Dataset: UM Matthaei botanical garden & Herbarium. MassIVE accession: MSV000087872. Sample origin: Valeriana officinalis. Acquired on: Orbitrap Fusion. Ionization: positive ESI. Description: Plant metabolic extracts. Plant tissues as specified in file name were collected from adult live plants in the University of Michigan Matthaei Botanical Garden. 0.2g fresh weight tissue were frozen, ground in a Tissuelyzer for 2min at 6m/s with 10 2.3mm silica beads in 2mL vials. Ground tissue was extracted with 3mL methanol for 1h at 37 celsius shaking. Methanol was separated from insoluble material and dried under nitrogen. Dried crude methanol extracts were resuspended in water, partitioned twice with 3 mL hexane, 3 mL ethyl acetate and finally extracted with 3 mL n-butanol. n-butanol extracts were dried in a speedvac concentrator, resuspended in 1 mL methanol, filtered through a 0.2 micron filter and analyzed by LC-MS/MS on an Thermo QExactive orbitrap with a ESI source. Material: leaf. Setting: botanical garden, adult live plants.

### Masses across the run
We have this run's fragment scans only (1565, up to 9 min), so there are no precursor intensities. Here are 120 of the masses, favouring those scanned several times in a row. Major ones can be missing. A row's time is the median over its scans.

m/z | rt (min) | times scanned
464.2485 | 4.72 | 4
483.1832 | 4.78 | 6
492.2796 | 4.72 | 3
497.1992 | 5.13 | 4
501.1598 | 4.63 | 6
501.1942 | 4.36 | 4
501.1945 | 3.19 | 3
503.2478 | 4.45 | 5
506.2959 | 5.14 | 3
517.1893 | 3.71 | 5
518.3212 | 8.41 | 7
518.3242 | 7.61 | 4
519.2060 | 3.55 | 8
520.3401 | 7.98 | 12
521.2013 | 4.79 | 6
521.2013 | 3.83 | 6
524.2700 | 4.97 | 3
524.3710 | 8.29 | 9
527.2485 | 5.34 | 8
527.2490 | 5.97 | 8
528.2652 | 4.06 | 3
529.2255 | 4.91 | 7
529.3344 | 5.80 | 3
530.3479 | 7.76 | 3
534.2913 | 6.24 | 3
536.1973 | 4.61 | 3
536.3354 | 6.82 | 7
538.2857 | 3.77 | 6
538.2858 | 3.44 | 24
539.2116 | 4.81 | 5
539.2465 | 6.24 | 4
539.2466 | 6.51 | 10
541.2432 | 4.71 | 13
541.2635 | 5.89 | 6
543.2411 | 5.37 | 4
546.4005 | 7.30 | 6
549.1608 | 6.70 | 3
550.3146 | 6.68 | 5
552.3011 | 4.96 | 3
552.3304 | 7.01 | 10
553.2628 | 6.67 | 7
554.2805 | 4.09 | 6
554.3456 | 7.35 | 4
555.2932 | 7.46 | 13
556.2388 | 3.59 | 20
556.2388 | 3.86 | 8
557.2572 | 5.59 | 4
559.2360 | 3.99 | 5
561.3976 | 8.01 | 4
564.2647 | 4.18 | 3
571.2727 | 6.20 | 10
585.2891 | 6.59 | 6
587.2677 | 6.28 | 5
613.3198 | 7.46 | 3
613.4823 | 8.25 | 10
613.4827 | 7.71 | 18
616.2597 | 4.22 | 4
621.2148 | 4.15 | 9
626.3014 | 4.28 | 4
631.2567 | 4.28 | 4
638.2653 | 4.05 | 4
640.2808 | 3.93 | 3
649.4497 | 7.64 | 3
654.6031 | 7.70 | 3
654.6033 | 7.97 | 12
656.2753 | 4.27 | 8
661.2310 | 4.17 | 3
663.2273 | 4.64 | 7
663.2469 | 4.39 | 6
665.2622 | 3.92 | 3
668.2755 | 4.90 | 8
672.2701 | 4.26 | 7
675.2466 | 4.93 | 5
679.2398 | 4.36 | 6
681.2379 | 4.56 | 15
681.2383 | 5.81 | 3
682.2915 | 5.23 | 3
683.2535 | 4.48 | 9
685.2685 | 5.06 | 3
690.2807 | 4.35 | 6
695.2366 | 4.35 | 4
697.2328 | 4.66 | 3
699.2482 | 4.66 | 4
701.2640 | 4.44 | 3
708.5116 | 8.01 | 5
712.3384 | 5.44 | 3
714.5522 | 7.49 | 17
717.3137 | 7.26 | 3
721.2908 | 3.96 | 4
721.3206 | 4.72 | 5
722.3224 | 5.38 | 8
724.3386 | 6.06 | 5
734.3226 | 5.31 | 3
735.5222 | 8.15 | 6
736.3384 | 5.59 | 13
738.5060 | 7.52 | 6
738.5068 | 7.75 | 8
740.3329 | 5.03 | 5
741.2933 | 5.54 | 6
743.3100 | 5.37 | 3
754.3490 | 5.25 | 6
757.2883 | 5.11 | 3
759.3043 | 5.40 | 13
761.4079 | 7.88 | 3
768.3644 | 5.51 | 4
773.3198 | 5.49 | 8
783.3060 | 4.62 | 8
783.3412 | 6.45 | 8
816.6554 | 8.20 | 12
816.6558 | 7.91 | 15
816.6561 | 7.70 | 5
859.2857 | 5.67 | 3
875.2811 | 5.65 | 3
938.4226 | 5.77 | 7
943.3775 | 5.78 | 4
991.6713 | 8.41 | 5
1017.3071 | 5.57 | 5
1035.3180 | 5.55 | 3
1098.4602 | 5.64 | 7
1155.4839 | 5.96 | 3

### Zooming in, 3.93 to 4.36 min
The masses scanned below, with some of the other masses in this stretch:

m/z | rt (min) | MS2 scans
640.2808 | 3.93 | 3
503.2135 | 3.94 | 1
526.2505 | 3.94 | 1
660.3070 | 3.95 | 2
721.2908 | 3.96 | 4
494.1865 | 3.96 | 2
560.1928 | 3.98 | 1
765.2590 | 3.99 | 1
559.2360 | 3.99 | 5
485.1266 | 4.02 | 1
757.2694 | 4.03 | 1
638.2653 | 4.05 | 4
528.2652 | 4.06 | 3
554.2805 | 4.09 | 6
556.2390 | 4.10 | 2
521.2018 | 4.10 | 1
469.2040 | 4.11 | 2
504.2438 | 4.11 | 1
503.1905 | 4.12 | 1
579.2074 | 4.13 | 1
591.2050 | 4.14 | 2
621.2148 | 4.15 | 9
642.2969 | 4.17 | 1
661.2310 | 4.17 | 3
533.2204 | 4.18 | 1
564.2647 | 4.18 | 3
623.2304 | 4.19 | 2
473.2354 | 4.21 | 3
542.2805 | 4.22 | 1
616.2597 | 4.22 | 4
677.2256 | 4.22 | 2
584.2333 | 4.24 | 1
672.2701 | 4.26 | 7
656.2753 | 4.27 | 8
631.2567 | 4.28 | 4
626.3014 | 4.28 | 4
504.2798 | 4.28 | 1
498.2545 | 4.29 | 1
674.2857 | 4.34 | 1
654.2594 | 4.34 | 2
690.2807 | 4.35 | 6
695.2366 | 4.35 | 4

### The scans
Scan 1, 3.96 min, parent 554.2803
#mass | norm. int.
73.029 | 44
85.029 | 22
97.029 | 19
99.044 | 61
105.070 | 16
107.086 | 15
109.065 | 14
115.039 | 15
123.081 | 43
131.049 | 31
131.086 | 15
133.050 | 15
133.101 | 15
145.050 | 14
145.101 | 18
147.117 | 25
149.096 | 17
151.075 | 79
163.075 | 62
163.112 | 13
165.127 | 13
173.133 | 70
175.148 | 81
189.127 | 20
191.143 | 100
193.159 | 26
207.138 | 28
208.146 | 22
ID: C24H44NO13+; most likely C24H40O13 as [M+NH4]+. No structure assigned. (p = 0.99).
Assigned peaks:
  73.029 C3H5O2+
  85.029 C4H5O2+
  97.029 C5H5O2+
  99.044 C5H7O2+
  105.070 C8H9+
  107.086 C8H11+
  109.065 C7H9O+
  115.039 C5H7O3+
  123.081 C8H11O+
  131.049 C9H7O+
  131.086 C10H11+
  133.050 C5H9O4+
  133.101 C10H13+
  145.050 C6H9O4+
  145.101 C11H13+
  147.117 C11H15+
  149.096 C10H13O+
  151.075 C9H11O2+
  163.075 C10H11O2+
  163.112 C11H15O+
  165.127 C11H17O+
  173.133 C13H17+
  175.148 C13H19+
  189.127 C13H17O+
  191.143 C13H19O+
  193.159 C13H21O+
  207.138 C13H19O2+
  208.146 C13H20O2+•

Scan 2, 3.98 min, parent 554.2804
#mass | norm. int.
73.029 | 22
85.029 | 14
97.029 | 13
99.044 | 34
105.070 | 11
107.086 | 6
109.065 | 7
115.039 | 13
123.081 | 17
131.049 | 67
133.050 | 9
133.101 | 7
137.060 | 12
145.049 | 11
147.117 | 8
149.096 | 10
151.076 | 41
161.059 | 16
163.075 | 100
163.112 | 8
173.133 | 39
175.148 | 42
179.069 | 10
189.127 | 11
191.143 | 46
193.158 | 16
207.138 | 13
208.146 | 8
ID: C24H44NO13+; most likely C24H40O13 as [M+NH4]+. No structure assigned. (p = 0.99).
Assigned peaks:
  73.029 C3H5O2+
  85.029 C4H5O2+
  97.029 C5H5O2+
  99.044 C5H7O2+
  105.070 C8H9+
  107.086 C8H11+
  109.065 C7H9O+
  115.039 C5H7O3+
  123.081 C8H11O+
  131.049 C9H7O+
  133.050 C5H9O4+
  133.101 C10H13+
  137.060 C8H9O2+
  145.049 C6H9O4+
  147.117 C11H15+
  149.096 C10H13O+
  151.076 C9H11O2+
  161.059 C10H9O2+
  163.075 C10H11O2+
  163.112 C11H15O+
  173.133 C13H17+
  175.148 C13H19+
  191.143 C13H19O+
  207.138 C13H19O2+

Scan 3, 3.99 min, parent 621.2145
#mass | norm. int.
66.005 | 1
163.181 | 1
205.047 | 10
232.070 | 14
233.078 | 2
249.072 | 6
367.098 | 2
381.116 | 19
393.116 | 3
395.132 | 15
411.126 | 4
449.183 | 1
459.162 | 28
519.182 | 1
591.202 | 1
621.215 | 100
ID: C28H38NaO14+; most likely C28H38O14 as [M+Na]+. No structure assigned. (p = 0.99). Likely class: Lignan glycosides.
Assigned peaks:
  205.047 C9H10NaO4+
  381.116 C16H22NaO9+
  393.116 C17H22NaO9+
  395.132 C17H24NaO9+
  411.126 C17H24NaO10+
  449.183 C23H29O9+
  459.162 C22H28NaO9+
  621.215 precursor
Structure candidates for C28H38O14 [M+Na]+, most likely first:
  COc1cc(C=CCO)cc(OC)c1OC(CO)C(O)c1cc(OC)c(OC2OC(CO)C(O)C(O)C2O)c(OC)c1: 44%
  COc1cc(C(O)C(COC2OC(CO)C(O)C(O)C2O)Oc2c(OC)cc(CC=CO)cc2OC)cc(OC)c1O: 4%
  COc1cc(OC(CO)C(O)c2cc(OC)c(OC3OC(CO)C(O)C(O)C3O)c(OC)c2)c(OC)cc1C=CCO: 4%
  none of these: 48%

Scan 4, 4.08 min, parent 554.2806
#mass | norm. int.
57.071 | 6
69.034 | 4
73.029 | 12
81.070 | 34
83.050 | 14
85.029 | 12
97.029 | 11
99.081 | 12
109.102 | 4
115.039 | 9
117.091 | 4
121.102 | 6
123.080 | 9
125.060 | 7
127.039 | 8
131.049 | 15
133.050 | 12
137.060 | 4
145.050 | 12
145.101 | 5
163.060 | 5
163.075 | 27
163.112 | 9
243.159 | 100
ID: C24H44NO13+; most likely C24H40O13 as [M+NH4]+. No structure assigned. (p = 1.00).
Assigned peaks:
  57.071 C4H9+
  73.029 C3H5O2+
  81.070 C6H9+
  83.050 C5H7O+
  85.029 C4H5O2+
  97.029 C5H5O2+
  99.081 C6H11O+
  109.102 C8H13+
  115.039 C5H7O3+
  121.102 C9H13+
  123.080 C8H11O+
  125.060 C7H9O2+
  127.039 C6H7O3+
  131.049 C9H7O+
  133.050 C5H9O4+
  145.050 C6H9O4+
  145.101 C11H13+
  163.060 C6H11O5+
  163.075 C10H11O2+
  163.112 C11H15O+
  243.159 C13H23O4+

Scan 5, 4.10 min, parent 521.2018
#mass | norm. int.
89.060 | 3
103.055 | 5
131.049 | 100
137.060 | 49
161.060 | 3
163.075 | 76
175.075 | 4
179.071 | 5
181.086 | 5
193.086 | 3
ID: Ion formula C26H33O11+; adduct and structure open. (p = 1.00).
Assigned peaks:
  103.055 C8H7+
  131.049 C9H7O+
  137.060 C8H9O2+
  163.075 C10H11O2+
  175.075 C11H11O2+
  179.071 C10H11O3+
  181.086 C10H13O3+

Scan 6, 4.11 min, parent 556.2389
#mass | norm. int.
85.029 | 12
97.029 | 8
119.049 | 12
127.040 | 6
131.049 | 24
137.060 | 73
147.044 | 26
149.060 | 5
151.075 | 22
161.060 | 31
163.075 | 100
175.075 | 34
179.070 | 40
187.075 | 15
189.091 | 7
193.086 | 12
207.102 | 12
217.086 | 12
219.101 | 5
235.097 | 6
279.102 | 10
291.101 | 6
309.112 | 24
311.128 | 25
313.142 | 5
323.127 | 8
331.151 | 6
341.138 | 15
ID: Tentatively COc1cc(C(OC2OC(CO)C(O)C(O)C2O)C(CO)Oc2ccc(C=CCO)cc2OC)ccc1O or a related isomer (C26H34O12, [M+NH4]+). (p = 0.53).
Assigned peaks:
  85.029 C4H5O2+
  97.029 C5H5O2+
  119.049 C8H7O+
  127.040 C6H7O3+
  131.049 C9H7O+
  137.060 C8H9O2+
  147.044 C9H7O2+
  149.060 C9H9O2+
  151.075 C9H11O2+
  161.060 C10H9O2+
  163.075 C10H11O2+
  175.075 C11H11O2+
  179.070 C10H11O3+
  193.086 C11H13O3+
  207.102 C12H15O3+
  217.086 C13H13O3+
  219.101 C13H15O3+
  235.097 C13H15O4+
  279.102 C18H15O3+

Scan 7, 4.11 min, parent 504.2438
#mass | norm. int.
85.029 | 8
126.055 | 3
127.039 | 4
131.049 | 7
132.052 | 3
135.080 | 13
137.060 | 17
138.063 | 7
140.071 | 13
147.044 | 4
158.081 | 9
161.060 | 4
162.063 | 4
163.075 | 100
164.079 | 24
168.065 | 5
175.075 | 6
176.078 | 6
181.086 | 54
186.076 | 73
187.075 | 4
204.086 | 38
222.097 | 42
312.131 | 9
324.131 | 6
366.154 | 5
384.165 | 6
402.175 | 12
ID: Best ion formula, uncertain: C23H38NO11+. (p = 0.86).
Assigned peaks:
  85.029 C4H5O2+
  127.039 C6H7O3+
  131.049 C9H7O+
  135.080 C9H11O+
  137.060 C8H9O2+
  158.081 C7H12NO3+
  163.075 C10H11O2+
  168.065 C8H10NO3+
  175.075 C11H11O2+
  181.086 C10H13O3+
  186.076 C8H12NO4+
  204.086 C8H14NO5+
  222.097 C8H16NO6+
  312.131 C11H22NO9+
  324.131 C12H22NO9+
  384.165 C18H26NO8+

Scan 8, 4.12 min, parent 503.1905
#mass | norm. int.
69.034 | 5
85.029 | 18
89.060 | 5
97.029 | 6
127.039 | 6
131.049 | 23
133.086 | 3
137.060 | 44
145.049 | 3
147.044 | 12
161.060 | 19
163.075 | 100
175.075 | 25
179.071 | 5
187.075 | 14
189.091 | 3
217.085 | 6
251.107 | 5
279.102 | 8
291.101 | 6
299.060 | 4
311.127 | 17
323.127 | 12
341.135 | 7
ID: Elutes with scan 6, and the two masses fit one molecule, C26H34O12, as [M+NH4]+ there and [M+H-2H2O]+ here. The ion is then C26H31O10+.
Assigned peaks:
  69.034 C4H5O+
  85.029 C4H5O2+
  89.060 C4H9O2+
  97.029 C5H5O2+
  127.039 C6H7O3+
  131.049 C9H7O+
  137.060 C8H9O2+
  147.044 C9H7O2+
  161.060 C10H9O2+
  163.075 C10H11O2+
  175.075 C11H11O2+
  179.071 C10H11O3+
  187.075 C12H11O2+
  251.107 C17H15O2+
  279.102 C18H15O3+
  291.101 C19H15O3+

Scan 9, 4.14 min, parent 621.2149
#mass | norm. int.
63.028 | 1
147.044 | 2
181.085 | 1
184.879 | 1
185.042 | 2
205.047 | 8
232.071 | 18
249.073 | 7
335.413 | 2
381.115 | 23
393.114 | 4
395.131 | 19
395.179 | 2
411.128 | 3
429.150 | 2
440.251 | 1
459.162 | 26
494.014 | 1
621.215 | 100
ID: C28H38NaO14+; most likely C28H38O14 as [M+Na]+. No structure assigned. (p = 0.98). Likely class: Lignan glycosides.
Assigned peaks:
  147.044 C9H7O2+
  181.085 C8H14NaO3+
  185.042 C6H10NaO5+
  232.071 C11H13NaO4+•
  249.073 C11H14NaO5+
  411.128 C17H24NaO10+
  459.162 C22H28NaO9+
  621.215 precursor
Structure candidates for C28H38O14 [M+Na]+, most likely first:
  COc1cc(C=CCO)cc(OC)c1OC(CO)C(O)c1cc(OC)c(OC2OC(CO)C(O)C(O)C2O)c(OC)c1: 44%
  COc1cc(C(O)C(COC2OC(CO)C(O)C(O)C2O)Oc2c(OC)cc(CC=CO)cc2OC)cc(OC)c1O: 4%
  COc1cc(OC(CO)C(O)c2cc(OC)c(OC3OC(CO)C(O)C(O)C3O)c(OC)c2)c(OC)cc1C=CCO: 4%
  none of these: 48%

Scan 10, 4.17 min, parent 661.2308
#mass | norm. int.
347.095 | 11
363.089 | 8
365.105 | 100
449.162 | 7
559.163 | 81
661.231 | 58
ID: C27H42NaO17+; most likely C27H42O17 as [M+Na]+. No structure assigned. (p = 0.97).
Assigned peaks:
  365.105 C12H22NaO11+
  559.163 C22H32NaO15+
  661.231 precursor
Structure candidates for C27H42O17 [M+Na]+, most likely first:
  Kanokoside C, CC(C)CC(=O)OC1OC=C(COC2OC(COC3OC(CO)C(O)C(O)C3O)C(O)C(O)C2O)C2C3OC3C(O)(CO)C12: 14%
  CC(C)CC(=O)OC1OC=C(COC2OC(CO)C(OC3OC(CO)C(O)C(O)C3O)C(O)C2O)C2C3OC3C(O)(CO)C12 (in silico): 5%
  none of these: 81%

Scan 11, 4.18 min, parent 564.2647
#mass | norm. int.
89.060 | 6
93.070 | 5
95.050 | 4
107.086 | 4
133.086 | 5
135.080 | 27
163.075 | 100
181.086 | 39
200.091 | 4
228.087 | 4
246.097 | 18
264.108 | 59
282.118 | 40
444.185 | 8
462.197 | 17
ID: C25H42NO13+; most likely C25H41NO13 as [M+H]+. No structure assigned. (p = 0.81).
Assigned peaks:
  89.060 C4H9O2+
  93.070 C7H9+
  107.086 C8H11+
  133.086 C6H13O3+
  135.080 C9H11O+
  163.075 C10H11O2+
  181.086 C10H13O3+
  246.097 C10H16NO6+
  462.197 C20H32NO11+

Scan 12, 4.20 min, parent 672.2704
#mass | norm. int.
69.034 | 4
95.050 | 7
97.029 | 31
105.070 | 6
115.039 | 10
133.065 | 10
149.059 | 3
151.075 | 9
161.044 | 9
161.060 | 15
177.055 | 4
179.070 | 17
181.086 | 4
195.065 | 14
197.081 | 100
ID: C27H46NO18+; most likely C27H42O18 as [M+NH4]+. No structure assigned. (p = 0.99). Likely class: Prenol lipids.
Assigned peaks:
  95.050 C6H7O+
  97.029 C5H5O2+
  105.070 C8H9+
  115.039 C5H7O3+
  133.065 C9H9O+
  161.044 C6H9O5+
  161.060 C10H9O2+
  181.086 C10H13O3+
  195.065 C10H11O4+
  197.081 C10H13O4+

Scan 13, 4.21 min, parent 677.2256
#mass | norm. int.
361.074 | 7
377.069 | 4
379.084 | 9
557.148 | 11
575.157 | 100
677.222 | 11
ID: Appears at about the same time as scan 12, and together they fit one molecule, C27H42O18, as [M+NH4]+ there and [M+Na]+ here. That would make the ion C27H42NaO18+.

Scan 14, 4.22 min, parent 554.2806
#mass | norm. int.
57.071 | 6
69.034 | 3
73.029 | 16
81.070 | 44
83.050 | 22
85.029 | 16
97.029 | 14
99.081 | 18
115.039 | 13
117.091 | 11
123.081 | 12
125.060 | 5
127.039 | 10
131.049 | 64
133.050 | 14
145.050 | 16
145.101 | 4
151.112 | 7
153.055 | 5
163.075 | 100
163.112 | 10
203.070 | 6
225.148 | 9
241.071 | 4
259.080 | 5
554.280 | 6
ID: C24H44NO13+; most likely C24H40O13 as [M+NH4]+. No structure assigned. (p = 0.99).
Assigned peaks:
  57.071 C4H9+
  73.029 C3H5O2+
  81.070 C6H9+
  83.050 C5H7O+
  85.029 C4H5O2+
  97.029 C5H5O2+
  99.081 C6H11O+
  115.039 C5H7O3+
  117.091 C6H13O2+
  123.081 C8H11O+
  125.060 C7H9O2+
  127.039 C6H7O3+
  131.049 C9H7O+
  133.050 C5H9O4+
  145.050 C6H9O4+
  145.101 C11H13+
  151.112 C10H15O+
  153.055 C8H9O3+
  163.075 C10H11O2+
  163.112 C11H15O+
  554.280 precursor

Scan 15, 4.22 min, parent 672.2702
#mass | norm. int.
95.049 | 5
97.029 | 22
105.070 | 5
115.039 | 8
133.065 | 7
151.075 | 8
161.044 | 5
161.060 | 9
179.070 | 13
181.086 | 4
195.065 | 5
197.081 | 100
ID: C27H46NO18+; most likely C27H42O18 as [M+NH4]+. No structure assigned. (p = 0.99). Likely class: Prenol lipids.
Assigned peaks:
  95.049 C6H7O+
  97.029 C5H5O2+
  105.070 C8H9+
  115.039 C5H7O3+
  133.065 C9H9O+
  151.075 C9H11O2+
  161.044 C6H9O5+
  161.060 C10H9O2+
  179.070 C10H11O3+
  195.065 C10H11O4+
  197.081 C10H13O4+

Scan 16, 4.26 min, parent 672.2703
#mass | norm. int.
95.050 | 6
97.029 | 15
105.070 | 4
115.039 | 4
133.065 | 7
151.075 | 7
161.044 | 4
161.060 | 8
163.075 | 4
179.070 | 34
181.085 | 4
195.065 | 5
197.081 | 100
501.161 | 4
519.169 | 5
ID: C27H46NO18+; most likely C27H42O18 as [M+NH4]+. No structure assigned. (p = 0.98).
Assigned peaks:
  95.050 C6H7O+
  97.029 C5H5O2+
  105.070 C8H9+
  133.065 C9H9O+
  151.075 C9H11O2+
  161.044 C6H9O5+
  161.060 C10H9O2+
  179.070 C10H11O3+
  195.065 C10H11O4+
  197.081 C10H13O4+

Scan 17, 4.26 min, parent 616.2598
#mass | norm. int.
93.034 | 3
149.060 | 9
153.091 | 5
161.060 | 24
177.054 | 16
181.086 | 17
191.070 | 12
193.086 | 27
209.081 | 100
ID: This mass peaks at the same time as that of scan 3, and together they fit one molecule, C28H38O14, as [M+Na]+ there and [M+NH4]+ here. Tentatively COc1cc(C=CCO)cc(OC)c1OC(CO)C(O)c1cc(OC)c(OC2OC(CO)C(O)C(O)C2O)c(OC)c1 or a related isomer (C28H38O14, [M+NH4]+). (p = 0.52). Likely class: Lignan glycosides.
Assigned peaks:
  149.060 C9H9O2+
  153.091 C9H13O2+
  161.060 C10H9O2+
  177.054 C10H9O3+
  181.086 C10H13O3+
  191.070 C11H11O3+
  193.086 C11H13O3+
  209.081 C11H13O4+
Structure candidates for C28H38O14 [M+NH4]+, most likely first:
  COc1cc(C=CCO)cc(OC)c1OC(CO)C(O)c1cc(OC)c(OC2OC(CO)C(O)C(O)C2O)c(OC)c1: 11%
  COc1cc(C(O)C(COC2OC(CO)C(O)C(O)C2O)Oc2c(OC)cc(C=CCO)cc2OC)cc(OC)c1O: 9%
  COc1cc(C(O)C(CO)Oc2c(OC)cc(C=CCOC3OC(CO)C(O)C(O)C3O)cc2OC)cc(OC)c1O: 4%
  COc1cc(C(O)C(COC2C(O)OC(CO)C(O)C2O)Oc2c(OC)cc(C=CCO)cc2OC)cc(OC)c1O: 3%
  none of these: 73%

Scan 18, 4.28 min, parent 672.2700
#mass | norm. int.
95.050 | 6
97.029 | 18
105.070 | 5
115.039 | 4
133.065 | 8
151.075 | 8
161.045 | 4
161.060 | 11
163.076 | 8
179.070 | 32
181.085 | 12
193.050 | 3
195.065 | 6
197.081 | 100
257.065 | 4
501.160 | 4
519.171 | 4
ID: C27H46NO18+; most likely C27H42O18 as [M+NH4]+. No structure assigned. (p = 0.99). Likely class: Prenol lipids.
Assigned peaks:
  95.050 C6H7O+
  97.029 C5H5O2+
  105.070 C8H9+
  133.065 C9H9O+
  151.075 C9H11O2+
  161.060 C10H9O2+
  163.076 C10H11O2+
  179.070 C10H11O3+
  197.081 C10H13O4+

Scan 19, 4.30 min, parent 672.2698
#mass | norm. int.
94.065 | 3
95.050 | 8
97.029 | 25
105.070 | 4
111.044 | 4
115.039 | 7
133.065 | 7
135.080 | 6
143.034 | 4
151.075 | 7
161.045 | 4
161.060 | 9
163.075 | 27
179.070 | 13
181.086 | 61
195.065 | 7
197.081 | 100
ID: C27H46NO18+; most likely C27H42O18 as [M+NH4]+. No structure assigned. (p = 0.98).
Assigned peaks:
  95.050 C6H7O+
  97.029 C5H5O2+
  105.070 C8H9+
  115.039 C5H7O3+
  133.065 C9H9O+
  135.080 C9H11O+
  151.075 C9H11O2+
  161.045 C6H9O5+
  161.060 C10H9O2+
  163.075 C10H11O2+
  179.070 C10H11O3+
  181.086 C10H13O3+
  197.081 C10H13O4+

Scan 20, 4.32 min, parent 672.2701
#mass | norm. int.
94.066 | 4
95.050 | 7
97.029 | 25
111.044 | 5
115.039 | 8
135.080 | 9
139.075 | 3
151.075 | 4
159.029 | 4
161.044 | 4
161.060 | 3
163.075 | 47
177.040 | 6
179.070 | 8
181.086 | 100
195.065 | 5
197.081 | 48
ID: C27H46NO18+; most likely C27H42O18 as [M+NH4]+. No structure assigned. (p = 0.95). Likely class: Prenol lipids.
Assigned peaks:
  95.050 C6H7O+
  97.029 C5H5O2+
  111.044 C6H7O2+
  115.039 C5H7O3+
  135.080 C9H11O+
  159.029 C6H7O5+
  161.044 C6H9O5+
  163.075 C10H11O2+
  177.040 C6H9O6+
  179.070 C10H11O3+
  181.086 C10H13O3+
  197.081 C10H13O4+

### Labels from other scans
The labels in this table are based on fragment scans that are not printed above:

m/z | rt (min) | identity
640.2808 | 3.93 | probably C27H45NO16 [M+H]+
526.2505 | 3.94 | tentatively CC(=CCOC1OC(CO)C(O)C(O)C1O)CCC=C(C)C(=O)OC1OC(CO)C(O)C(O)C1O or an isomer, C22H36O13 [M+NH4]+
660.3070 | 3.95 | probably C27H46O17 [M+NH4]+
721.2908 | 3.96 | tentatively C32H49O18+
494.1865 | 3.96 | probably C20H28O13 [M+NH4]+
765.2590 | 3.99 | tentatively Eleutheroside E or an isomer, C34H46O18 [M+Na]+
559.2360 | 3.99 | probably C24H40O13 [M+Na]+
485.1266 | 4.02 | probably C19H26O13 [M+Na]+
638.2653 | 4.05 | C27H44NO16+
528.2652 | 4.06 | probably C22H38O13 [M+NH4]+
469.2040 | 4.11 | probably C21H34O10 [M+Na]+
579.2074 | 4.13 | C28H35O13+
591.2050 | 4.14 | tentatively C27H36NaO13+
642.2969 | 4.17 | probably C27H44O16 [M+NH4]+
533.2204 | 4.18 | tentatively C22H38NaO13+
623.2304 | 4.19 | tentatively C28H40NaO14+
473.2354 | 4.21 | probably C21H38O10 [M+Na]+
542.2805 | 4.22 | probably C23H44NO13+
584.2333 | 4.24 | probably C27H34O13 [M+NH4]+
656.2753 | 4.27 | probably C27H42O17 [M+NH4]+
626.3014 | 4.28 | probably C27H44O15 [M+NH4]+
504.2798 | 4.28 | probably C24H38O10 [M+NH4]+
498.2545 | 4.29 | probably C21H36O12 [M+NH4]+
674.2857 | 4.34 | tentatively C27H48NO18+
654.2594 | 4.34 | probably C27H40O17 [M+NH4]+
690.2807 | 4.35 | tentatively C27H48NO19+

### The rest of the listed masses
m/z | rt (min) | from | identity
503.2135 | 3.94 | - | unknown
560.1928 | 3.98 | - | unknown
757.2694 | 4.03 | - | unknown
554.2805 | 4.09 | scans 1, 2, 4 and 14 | probably C24H40O13 [M+NH4]+
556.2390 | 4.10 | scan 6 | tentatively COc1cc(C(OC2OC(CO)C(O)C(O)C2O)C(CO)Oc2ccc(C=CCO)cc2OC)ccc1O or an isomer, C26H34O12 [M+NH4]+
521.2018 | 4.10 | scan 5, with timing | probably [M+H-H2O]+ of the molecule that gives 556.2390 (C26H34O12)
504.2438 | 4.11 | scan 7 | tentatively C23H38NO11+
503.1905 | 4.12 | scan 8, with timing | probably [M+H-2H2O]+ of the molecule that gives 556.2390 (C26H34O12)
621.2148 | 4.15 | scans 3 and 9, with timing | probably [M+Na]+ of the molecule that gives 616.2597 (C28H38O14)
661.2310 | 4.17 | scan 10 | probably C27H42O17 [M+Na]+
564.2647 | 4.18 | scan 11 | probably C25H41NO13 [M+H]+
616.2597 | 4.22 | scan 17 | tentatively COc1cc(C=CCO)cc(OC)c1OC(CO)C(O)c1cc(OC)c(OC2OC(CO)C(O)C(O)C2O)c(OC)c1 or an isomer, C28H38O14 [M+NH4]+
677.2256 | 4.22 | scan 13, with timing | probably [M+Na]+ of the molecule that gives 672.2701 (C27H42O18)
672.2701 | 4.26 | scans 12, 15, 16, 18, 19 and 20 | probably C27H42O18 [M+NH4]+
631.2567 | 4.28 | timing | probably [M+Na]+ of the molecule that gives 626.3014 (C27H44O15)
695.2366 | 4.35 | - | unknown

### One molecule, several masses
- At 4.10 min, 3 masses probably come from one molecule, tentatively COc1cc(C(OC2OC(CO)C(O)C(O)C2O)C(CO)Oc2ccc(C=CCO)cc2OC)ccc1O or an isomer (C26H34O12): 556.2390 [M+NH4]+, 521.2018 [M+H-H2O]+ and 503.1905 [M+H-2H2O]+.
- At 4.22 min, 2 masses probably come from one molecule, tentatively COc1cc(C=CCO)cc(OC)c1OC(CO)C(O)c1cc(OC)c(OC2OC(CO)C(O)C(O)C2O)c(OC)c1 or an isomer (C28H38O14): 616.2597 [M+NH4]+ and 621.2148 [M+Na]+.
- At 4.26 min, 2 masses probably come from one molecule, C27H42O18: 672.2701 [M+NH4]+ and 677.2256 [M+Na]+.
- At 4.28 min, 2 masses probably come from one molecule, C27H44O15: 626.3014 [M+NH4]+ and 631.2567 [M+Na]+.